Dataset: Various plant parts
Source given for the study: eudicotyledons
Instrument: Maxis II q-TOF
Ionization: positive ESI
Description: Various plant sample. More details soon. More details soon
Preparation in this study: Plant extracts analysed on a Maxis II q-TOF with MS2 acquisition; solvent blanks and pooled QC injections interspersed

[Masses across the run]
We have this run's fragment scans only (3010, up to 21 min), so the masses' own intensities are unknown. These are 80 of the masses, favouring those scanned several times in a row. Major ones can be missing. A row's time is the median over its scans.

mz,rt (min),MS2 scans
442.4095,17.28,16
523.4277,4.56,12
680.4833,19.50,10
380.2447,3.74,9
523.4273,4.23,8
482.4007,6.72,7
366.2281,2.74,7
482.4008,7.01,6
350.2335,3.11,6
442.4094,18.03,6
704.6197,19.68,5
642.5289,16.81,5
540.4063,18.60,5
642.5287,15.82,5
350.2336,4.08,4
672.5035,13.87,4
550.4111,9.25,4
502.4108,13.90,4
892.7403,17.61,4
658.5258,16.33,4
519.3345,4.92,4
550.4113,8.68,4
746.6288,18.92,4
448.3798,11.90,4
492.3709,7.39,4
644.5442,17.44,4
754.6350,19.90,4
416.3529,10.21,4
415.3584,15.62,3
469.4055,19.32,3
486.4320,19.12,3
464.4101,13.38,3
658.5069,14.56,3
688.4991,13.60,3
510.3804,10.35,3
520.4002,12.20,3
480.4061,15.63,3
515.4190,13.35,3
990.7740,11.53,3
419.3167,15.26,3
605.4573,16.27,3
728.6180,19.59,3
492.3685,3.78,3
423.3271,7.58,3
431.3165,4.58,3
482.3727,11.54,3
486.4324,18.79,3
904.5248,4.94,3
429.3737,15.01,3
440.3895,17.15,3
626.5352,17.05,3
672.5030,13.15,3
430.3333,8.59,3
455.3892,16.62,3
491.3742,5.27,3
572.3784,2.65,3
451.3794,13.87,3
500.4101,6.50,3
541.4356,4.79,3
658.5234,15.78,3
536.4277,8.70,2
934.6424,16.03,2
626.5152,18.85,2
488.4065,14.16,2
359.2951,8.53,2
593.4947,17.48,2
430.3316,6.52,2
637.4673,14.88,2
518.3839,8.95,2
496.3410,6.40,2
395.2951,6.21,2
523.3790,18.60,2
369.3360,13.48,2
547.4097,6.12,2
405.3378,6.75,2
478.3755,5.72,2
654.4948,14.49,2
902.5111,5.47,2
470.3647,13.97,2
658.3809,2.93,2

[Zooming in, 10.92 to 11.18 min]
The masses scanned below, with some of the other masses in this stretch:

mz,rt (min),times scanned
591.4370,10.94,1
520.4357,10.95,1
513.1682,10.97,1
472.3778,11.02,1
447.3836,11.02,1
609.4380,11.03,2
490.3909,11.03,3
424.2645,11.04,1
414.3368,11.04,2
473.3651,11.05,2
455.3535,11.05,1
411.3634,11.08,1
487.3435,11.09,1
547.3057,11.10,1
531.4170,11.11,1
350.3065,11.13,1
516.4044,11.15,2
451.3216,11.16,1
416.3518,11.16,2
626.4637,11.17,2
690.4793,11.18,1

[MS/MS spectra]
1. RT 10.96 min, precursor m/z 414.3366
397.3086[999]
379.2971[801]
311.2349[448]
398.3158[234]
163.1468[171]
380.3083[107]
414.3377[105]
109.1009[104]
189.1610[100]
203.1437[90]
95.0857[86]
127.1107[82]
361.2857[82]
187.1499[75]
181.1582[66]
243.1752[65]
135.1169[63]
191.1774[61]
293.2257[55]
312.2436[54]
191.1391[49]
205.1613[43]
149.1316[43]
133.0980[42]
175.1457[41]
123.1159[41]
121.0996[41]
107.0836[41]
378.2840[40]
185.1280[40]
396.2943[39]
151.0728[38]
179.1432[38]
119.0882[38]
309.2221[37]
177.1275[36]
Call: Likely formula C27H40O2 ([M+NH4]+, ion C27H44NO2+).

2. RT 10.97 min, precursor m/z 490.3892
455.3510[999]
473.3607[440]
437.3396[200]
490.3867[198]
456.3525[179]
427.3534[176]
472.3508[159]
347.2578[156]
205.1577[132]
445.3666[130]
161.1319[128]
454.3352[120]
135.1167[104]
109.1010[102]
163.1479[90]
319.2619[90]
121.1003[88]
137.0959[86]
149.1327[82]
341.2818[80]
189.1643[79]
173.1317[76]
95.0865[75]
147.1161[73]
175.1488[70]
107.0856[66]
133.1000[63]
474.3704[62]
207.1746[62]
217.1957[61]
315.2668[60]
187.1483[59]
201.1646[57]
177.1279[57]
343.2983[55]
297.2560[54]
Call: Composition C30H52NO4+; not identified further.
Peaks: 490.3867 = C30H52NO4+ (precursor) | 473.3607 = C30H49O4+ (NH3 lost) | 455.3510 = C30H47O3+ (H2O + NH3 lost) | 445.3666 = C29H49O3+ (CH3NO lost) | 437.3396 = C30H45O2+ (2 H2O + NH3 lost) | 347.2578 = C22H35O3+ | 343.2983 = C24H39O+ | 319.2619 = C21H35O2+ | 315.2668 = C22H35O+ | 217.1957 = C16H25+ | 207.1746 = C14H23O+ | 205.1577 = C14H21O+ | 201.1646 = C15H21+ | 189.1643 = C14H21+ | 187.1483 = C14H19+ | 177.1279 = C12H17O+ | 173.1317 = C13H17+ | 137.0959 = C9H13O+ | 109.1010 = C8H13+ | 107.0856 = C8H11+ | 95.0865 = C7H11+

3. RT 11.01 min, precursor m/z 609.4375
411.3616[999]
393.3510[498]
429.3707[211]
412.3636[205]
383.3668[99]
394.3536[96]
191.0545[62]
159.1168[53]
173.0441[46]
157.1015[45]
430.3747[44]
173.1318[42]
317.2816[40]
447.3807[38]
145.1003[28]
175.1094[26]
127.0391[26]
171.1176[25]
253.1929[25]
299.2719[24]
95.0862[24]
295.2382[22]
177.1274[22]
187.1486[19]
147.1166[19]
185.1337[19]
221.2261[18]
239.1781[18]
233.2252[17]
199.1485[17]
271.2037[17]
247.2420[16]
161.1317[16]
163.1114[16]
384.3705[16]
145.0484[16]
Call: Likely formula C35H60O8 ([M+H]+, ion C35H61O8+). Likely class: Steroids and steroid derivatives.
Peaks: 429.3707 = C29H49O2+ | 411.3616 = C29H47O+ | 383.3668 = C28H47+ | 191.0545 = C7H11O6+ | 173.1318 = C13H17+ | 173.0441 = C7H9O5+ | 159.1168 = C12H15+ | 157.1015 = C12H13+

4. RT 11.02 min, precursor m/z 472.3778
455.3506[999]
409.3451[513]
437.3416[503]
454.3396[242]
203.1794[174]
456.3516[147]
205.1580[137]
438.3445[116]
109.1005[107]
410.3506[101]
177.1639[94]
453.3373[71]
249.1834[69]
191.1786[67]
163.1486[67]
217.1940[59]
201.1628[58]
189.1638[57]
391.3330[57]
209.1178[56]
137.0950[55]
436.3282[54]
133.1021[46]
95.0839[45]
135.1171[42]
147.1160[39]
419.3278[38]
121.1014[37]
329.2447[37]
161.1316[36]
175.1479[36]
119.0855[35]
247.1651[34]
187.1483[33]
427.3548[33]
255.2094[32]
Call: Likely formula C30H46O3 ([M+NH4]+, ion C30H50NO3+).
Peaks: 455.3506 = C30H47O3+ (NH3 lost) | 437.3416 = C30H45O2+ (H2O + NH3 lost) | 409.3451 = C29H45O+ (CH5NO2 lost) | 217.1940 = C16H25+ | 209.1178 = C12H17O3+ | 205.1580 = C14H21O+ | 203.1794 = C15H23+ | 201.1628 = C15H21+ | 191.1786 = C14H23+ | 189.1638 = C14H21+ | 177.1639 = C13H21+ | 109.1005 = C8H13+

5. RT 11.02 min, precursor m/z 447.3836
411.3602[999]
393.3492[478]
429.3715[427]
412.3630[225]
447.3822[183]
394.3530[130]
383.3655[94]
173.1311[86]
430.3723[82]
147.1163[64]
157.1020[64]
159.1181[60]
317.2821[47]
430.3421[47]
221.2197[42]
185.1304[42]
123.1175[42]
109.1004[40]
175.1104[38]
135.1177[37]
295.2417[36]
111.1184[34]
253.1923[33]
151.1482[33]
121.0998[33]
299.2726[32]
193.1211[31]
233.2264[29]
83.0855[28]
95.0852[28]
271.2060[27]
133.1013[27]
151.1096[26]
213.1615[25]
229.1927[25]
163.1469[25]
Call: Likely formula C29H50O3 ([M+H]+, ion C29H51O3+). Likely class: Steroids and steroid derivatives.
Peaks: 447.3822 = C29H51O3+ (precursor) | 429.3715 = C29H49O2+ (H2O lost) | 411.3602 = C29H47O+ (2 H2O lost) | 383.3655 = C28H47+ (CH2O2 + H2O lost) | 317.2821 = C22H37O+ | 157.1020 = C12H13+ | 109.1004 = C8H13+

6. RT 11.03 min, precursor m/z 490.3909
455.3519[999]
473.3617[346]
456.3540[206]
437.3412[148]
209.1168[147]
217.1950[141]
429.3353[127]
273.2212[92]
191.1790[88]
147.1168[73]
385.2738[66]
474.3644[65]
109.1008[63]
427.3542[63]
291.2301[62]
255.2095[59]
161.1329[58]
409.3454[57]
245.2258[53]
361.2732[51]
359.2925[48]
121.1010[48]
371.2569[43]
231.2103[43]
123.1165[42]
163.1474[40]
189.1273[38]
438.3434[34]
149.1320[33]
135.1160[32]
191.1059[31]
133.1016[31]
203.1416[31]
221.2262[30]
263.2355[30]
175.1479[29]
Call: Likely formula C30H48O4 ([M+NH4]+, ion C30H52NO4+).
Peaks: 473.3617 = C30H49O4+ (NH3 lost) | 455.3519 = C30H47O3+ (H2O + NH3 lost) | 437.3412 = C30H45O2+ (2 H2O + NH3 lost) | 429.3353 = C28H45O3+ (C2H7NO lost) | 409.3454 = C29H45O+ | 361.2732 = C23H37O3+ | 359.2925 = C24H39O2+ | 273.2212 = C19H29O+ | 255.2095 = C19H27+ | 245.2258 = C18H29+ | 231.2103 = C17H27+ | 217.1950 = C16H25+ | 209.1168 = C12H17O3+ | 191.1790 = C14H23+ | 109.1008 = C8H13+

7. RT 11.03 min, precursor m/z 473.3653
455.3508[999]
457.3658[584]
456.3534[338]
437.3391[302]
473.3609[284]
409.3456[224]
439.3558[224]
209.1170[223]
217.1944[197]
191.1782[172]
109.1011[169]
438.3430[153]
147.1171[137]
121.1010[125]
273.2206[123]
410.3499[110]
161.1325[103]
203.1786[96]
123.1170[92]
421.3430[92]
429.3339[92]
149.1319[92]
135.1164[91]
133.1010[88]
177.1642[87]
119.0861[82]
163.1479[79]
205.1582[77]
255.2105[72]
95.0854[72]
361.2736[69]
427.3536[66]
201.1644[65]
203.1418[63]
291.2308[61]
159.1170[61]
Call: Composition C30H49O4+; not identified further. This ion alone may not settle the call.
Peaks: 473.3609 = C30H49O4+ (precursor) | 455.3508 = C30H47O3+ (H2O lost) | 437.3391 = C30H45O2+ (2 H2O lost) | 429.3339 = C28H45O3+ (C2H4O lost) | 409.3456 = C29H45O+ (CH2O2 + H2O lost) | 361.2736 = C23H37O3+ | 291.2308 = C19H31O2+ | 273.2206 = C19H29O+ | 255.2105 = C19H27+ | 217.1944 = C16H25+ | 209.1170 = C12H17O3+ | 205.1582 = C14H21O+ | 203.1786 = C15H23+ | 201.1644 = C15H21+ | 177.1642 = C13H21+ | 159.1170 = C12H15+ | 119.0861 = C9H11+ | 109.1011 = C8H13+ | 95.0854 = C7H11+

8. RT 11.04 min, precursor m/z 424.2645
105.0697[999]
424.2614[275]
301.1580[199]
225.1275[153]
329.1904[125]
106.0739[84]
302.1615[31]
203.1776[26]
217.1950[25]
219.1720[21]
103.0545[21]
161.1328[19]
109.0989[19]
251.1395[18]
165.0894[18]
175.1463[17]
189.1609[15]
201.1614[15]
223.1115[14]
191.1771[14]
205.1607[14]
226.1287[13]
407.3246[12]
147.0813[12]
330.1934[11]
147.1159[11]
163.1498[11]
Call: Composition C30H34NO+; not identified further.
Peaks: 424.2614 = C30H34NO+ (precursor) | 329.1904 = C24H25O+ (C6H9N lost) | 301.1580 = C22H21O+ | 225.1275 = C16H17O+ | 105.0697 = C8H9+
Ranked candidates for C30H30O [M+NH4]+: 2,4,5-tris(1-phenylethyl)phenol, CC(c1ccccc1)c1cc(C(C)c2ccccc2)c(C(C)c2ccccc2)cc1O 0.23 | 2,3,6-tris(1-phenylethyl)phenol, CC(c1ccccc1)c1ccc(C(C)c2ccccc2)c(C(C)c2ccccc2)c1O 0.14 | 2,4,6-tris(1-phenylethyl)phenol, CC(c1ccccc1)c1cc(C(C)c2ccccc2)c(O)c(C(C)c2ccccc2)c1 0.08 | 2,3,5-tris(1-phenylethyl)phenol, CC(c1ccccc1)c1cc(O)c(C(C)c2ccccc2)c(C(C)c2ccccc2)c1 0.05 | 3,4,5-tris(1-phenylethyl)phenol, CC(c1ccccc1)c1cc(O)cc(C(C)c2ccccc2)c1C(C)c1ccccc1 0.04 | none of these 0.46

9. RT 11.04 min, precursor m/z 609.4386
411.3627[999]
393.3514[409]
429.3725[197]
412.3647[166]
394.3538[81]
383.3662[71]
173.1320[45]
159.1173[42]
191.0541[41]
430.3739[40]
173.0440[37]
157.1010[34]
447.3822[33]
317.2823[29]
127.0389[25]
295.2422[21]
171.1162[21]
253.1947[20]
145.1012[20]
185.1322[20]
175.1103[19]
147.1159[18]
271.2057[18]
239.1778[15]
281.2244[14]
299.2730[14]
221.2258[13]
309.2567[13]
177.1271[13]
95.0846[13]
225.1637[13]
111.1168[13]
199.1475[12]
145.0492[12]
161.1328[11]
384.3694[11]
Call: Likely formula C35H60O8 ([M+H]+, ion C35H61O8+). Likely class: Steroids and steroid derivatives.
Peaks: 429.3725 = C29H49O2+ | 411.3627 = C29H47O+ | 383.3662 = C28H47+ | 191.0541 = C7H11O6+ | 173.1320 = C13H17+ | 159.1173 = C12H15+

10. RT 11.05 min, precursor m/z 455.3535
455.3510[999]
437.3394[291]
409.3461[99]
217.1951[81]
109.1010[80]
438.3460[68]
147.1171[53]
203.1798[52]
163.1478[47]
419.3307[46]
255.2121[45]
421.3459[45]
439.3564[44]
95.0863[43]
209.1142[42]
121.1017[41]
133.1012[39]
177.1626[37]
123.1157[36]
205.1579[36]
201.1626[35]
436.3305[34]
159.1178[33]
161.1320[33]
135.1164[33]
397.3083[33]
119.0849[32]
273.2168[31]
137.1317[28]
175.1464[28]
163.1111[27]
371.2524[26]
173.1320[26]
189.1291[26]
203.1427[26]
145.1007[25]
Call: Composition C30H47O3+; not identified further.
Peaks: 455.3510 = C30H47O3+ (precursor) | 437.3394 = C30H45O2+ (H2O lost) | 419.3307 = C30H43O+ (2 H2O lost) | 409.3461 = C29H45O+ (CH2O2 lost) | 397.3083 = C27H41O2+ (C3H6O lost) | 255.2121 = C19H27+ | 217.1951 = C16H25+ | 205.1579 = C14H21O+ | 203.1798 = C15H23+ | 203.1427 = C14H19O+ | 173.1320 = C13H17+ | 163.1111 = C11H15O+ | 159.1178 = C12H15+ | 145.1007 = C11H13+ | 137.1317 = C10H17+ | 119.0849 = C9H11+ | 109.1010 = C8H13+ | 95.0863 = C7H11+

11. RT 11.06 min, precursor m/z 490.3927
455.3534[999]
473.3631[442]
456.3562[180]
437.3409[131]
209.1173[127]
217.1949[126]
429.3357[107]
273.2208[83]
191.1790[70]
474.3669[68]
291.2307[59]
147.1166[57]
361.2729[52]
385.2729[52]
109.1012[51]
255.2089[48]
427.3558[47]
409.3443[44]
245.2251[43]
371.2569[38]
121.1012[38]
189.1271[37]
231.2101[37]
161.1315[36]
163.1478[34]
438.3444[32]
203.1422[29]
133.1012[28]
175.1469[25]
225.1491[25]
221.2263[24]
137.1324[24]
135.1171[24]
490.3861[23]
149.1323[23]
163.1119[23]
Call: Likely formula C30H48O4 ([M+NH4]+, ion C30H52NO4+).
Peaks: 490.3861 = C30H52NO4+ (precursor) | 473.3631 = C30H49O4+ (NH3 lost) | 455.3534 = C30H47O3+ (H2O + NH3 lost) | 437.3409 = C30H45O2+ (2 H2O + NH3 lost) | 429.3357 = C28H45O3+ (C2H7NO lost) | 427.3558 = C29H47O2+ (CH5NO2 lost) | 409.3443 = C29H45O+ | 361.2729 = C23H37O3+ | 291.2307 = C19H31O2+ | 273.2208 = C19H29O+ | 245.2251 = C18H29+ | 217.1949 = C16H25+ | 209.1173 = C12H17O3+ | 191.1790 = C14H23+ | 109.1012 = C8H13+

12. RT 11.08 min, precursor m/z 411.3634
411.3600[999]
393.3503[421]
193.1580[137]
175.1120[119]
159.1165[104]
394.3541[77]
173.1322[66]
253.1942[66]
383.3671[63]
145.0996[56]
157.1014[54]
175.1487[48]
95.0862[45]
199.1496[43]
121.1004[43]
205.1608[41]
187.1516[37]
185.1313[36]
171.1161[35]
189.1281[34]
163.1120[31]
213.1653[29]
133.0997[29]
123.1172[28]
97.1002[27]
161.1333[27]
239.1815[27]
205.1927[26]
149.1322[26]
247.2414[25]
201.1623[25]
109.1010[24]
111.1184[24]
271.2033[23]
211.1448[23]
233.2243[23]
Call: Composition C29H47O+; not identified further. Likely class: Steroids and steroid derivatives.
Peaks: 411.3600 = C29H47O+ (precursor) | 393.3503 = C29H45+ (H2O lost) | 383.3671 = C28H47+ (CO lost) | 253.1942 = C19H25+ | 247.2414 = C18H31+ | 193.1580 = C13H21O+ | 189.1281 = C13H17O+ | 175.1120 = C12H15O+ | 173.1322 = C13H17+ | 171.1161 = C13H15+ | 163.1120 = C11H15O+ | 159.1165 = C12H15+ | 157.1014 = C12H13+ | 109.1010 = C8H13+ | 95.0862 = C7H11+

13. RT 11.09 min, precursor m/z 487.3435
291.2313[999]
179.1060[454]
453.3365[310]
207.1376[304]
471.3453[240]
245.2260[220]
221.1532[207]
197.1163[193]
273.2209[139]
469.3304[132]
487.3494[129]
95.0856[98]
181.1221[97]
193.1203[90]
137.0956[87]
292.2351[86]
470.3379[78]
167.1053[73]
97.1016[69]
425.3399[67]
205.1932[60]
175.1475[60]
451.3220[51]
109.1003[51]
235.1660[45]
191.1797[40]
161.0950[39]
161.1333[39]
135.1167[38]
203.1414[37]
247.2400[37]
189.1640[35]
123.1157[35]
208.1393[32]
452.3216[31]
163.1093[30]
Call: Ion formula probably C30H47O5+.
Peaks: 469.3304 = C30H45O4+ (H2O lost) | 451.3220 = C30H43O3+ (2 H2O lost) | 425.3399 = C29H45O2+ (CH2O3 lost) | 291.2313 = C19H31O2+ | 273.2209 = C19H29O+ | 245.2260 = C18H29+ | 221.1532 = C14H21O2+ | 207.1376 = C13H19O2+ | 197.1163 = C11H17O3+ | 181.1221 = C11H17O2+ | 179.1060 = C11H15O2+ | 137.0956 = C9H13O+ | 109.1003 = C8H13+ | 97.1016 = C7H13+ | 95.0856 = C7H11+

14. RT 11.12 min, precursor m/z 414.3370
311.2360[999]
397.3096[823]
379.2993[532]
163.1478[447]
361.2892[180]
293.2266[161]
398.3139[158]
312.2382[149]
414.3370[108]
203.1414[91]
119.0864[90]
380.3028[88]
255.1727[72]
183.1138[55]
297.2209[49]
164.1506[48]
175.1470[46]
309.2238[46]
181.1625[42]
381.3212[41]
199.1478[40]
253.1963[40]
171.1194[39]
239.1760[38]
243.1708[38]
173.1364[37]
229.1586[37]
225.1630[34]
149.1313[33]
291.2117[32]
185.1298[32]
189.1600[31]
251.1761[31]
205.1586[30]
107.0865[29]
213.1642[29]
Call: Likely formula C27H40O2 ([M+NH4]+, ion C27H44NO2+).
Peaks: 414.3370 = C27H44NO2+ (precursor) | 397.3096 = C27H41O2+ (NH3 lost) | 379.2993 = C27H39O+ (H2O + NH3 lost) | 361.2892 = C27H37+ (2 H2O + NH3 lost) | 311.2360 = C22H31O+ | 297.2209 = C21H29O+ | 199.1478 = C15H19+ | 119.0864 = C9H11+

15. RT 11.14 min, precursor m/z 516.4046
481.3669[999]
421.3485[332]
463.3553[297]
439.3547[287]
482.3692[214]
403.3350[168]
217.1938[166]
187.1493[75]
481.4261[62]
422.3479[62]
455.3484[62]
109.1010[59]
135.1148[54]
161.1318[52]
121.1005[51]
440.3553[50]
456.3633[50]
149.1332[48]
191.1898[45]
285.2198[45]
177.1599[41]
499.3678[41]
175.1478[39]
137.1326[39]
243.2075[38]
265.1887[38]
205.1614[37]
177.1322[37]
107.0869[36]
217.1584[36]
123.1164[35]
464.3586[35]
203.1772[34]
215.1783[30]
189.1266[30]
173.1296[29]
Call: Likely formula C32H50O4 ([M+NH4]+, ion C32H54NO4+).
Peaks: 481.3669 = C32H49O3+ (H2O + NH3 lost) | 463.3553 = C32H47O2+ (2 H2O + NH3 lost) | 439.3547 = C30H47O2+ (C2H7NO2 lost) | 421.3485 = C30H45O+ | 403.3350 = C30H43+ | 285.2198 = C20H29O+ | 217.1938 = C16H25+ | 109.1010 = C8H13+

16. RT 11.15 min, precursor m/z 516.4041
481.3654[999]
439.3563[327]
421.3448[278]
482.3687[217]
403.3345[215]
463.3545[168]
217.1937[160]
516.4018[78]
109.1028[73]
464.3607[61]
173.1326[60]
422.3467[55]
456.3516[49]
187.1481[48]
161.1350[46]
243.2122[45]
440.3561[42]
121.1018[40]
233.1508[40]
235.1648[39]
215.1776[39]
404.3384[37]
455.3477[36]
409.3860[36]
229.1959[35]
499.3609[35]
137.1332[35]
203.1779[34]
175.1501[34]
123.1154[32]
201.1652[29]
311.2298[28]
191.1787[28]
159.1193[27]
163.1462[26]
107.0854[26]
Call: Likely formula C32H50O4 ([M+NH4]+, ion C32H54NO4+).
Peaks: 516.4018 = C32H54NO4+ (precursor) | 481.3654 = C32H49O3+ (H2O + NH3 lost) | 463.3545 = C32H47O2+ (2 H2O + NH3 lost) | 439.3563 = C30H47O2+ (C2H7NO2 lost) | 421.3448 = C30H45O+ | 403.3345 = C30H43+ | 187.1481 = C14H19+ | 173.1326 = C13H17+

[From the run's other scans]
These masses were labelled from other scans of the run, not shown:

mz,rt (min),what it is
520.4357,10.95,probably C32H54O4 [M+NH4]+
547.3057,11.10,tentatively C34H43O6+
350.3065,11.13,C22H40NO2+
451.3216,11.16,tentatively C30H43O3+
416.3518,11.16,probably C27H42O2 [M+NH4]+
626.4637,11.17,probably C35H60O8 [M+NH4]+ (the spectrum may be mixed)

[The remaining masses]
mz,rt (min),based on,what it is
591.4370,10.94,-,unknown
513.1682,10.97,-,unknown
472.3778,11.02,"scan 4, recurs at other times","probably C30H46O3 [M+NH4]+ (perhaps background, or a peak's tail)"
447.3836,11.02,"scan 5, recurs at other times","probably C29H50O3 [M+H]+ (perhaps background, or a peak's tail)"
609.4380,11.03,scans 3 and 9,probably C35H60O8 [M+H]+
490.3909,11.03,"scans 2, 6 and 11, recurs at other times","probably C30H48O4 [M+NH4]+ (perhaps background, or a peak's tail)"
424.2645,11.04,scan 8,C30H34NO+
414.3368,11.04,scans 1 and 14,probably C27H40O2 [M+NH4]+
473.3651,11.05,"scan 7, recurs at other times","probably C30H49O4+ (perhaps background, or a peak's tail)"
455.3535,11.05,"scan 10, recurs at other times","C30H47O3+ (perhaps background, or a peak's tail)"
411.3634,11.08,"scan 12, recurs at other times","C29H47O+ (perhaps background, or a peak's tail)"
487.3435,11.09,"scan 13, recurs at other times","tentatively C30H47O5+ (perhaps background, or a peak's tail)"
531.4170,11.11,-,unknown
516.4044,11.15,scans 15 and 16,probably C32H50O4 [M+NH4]+
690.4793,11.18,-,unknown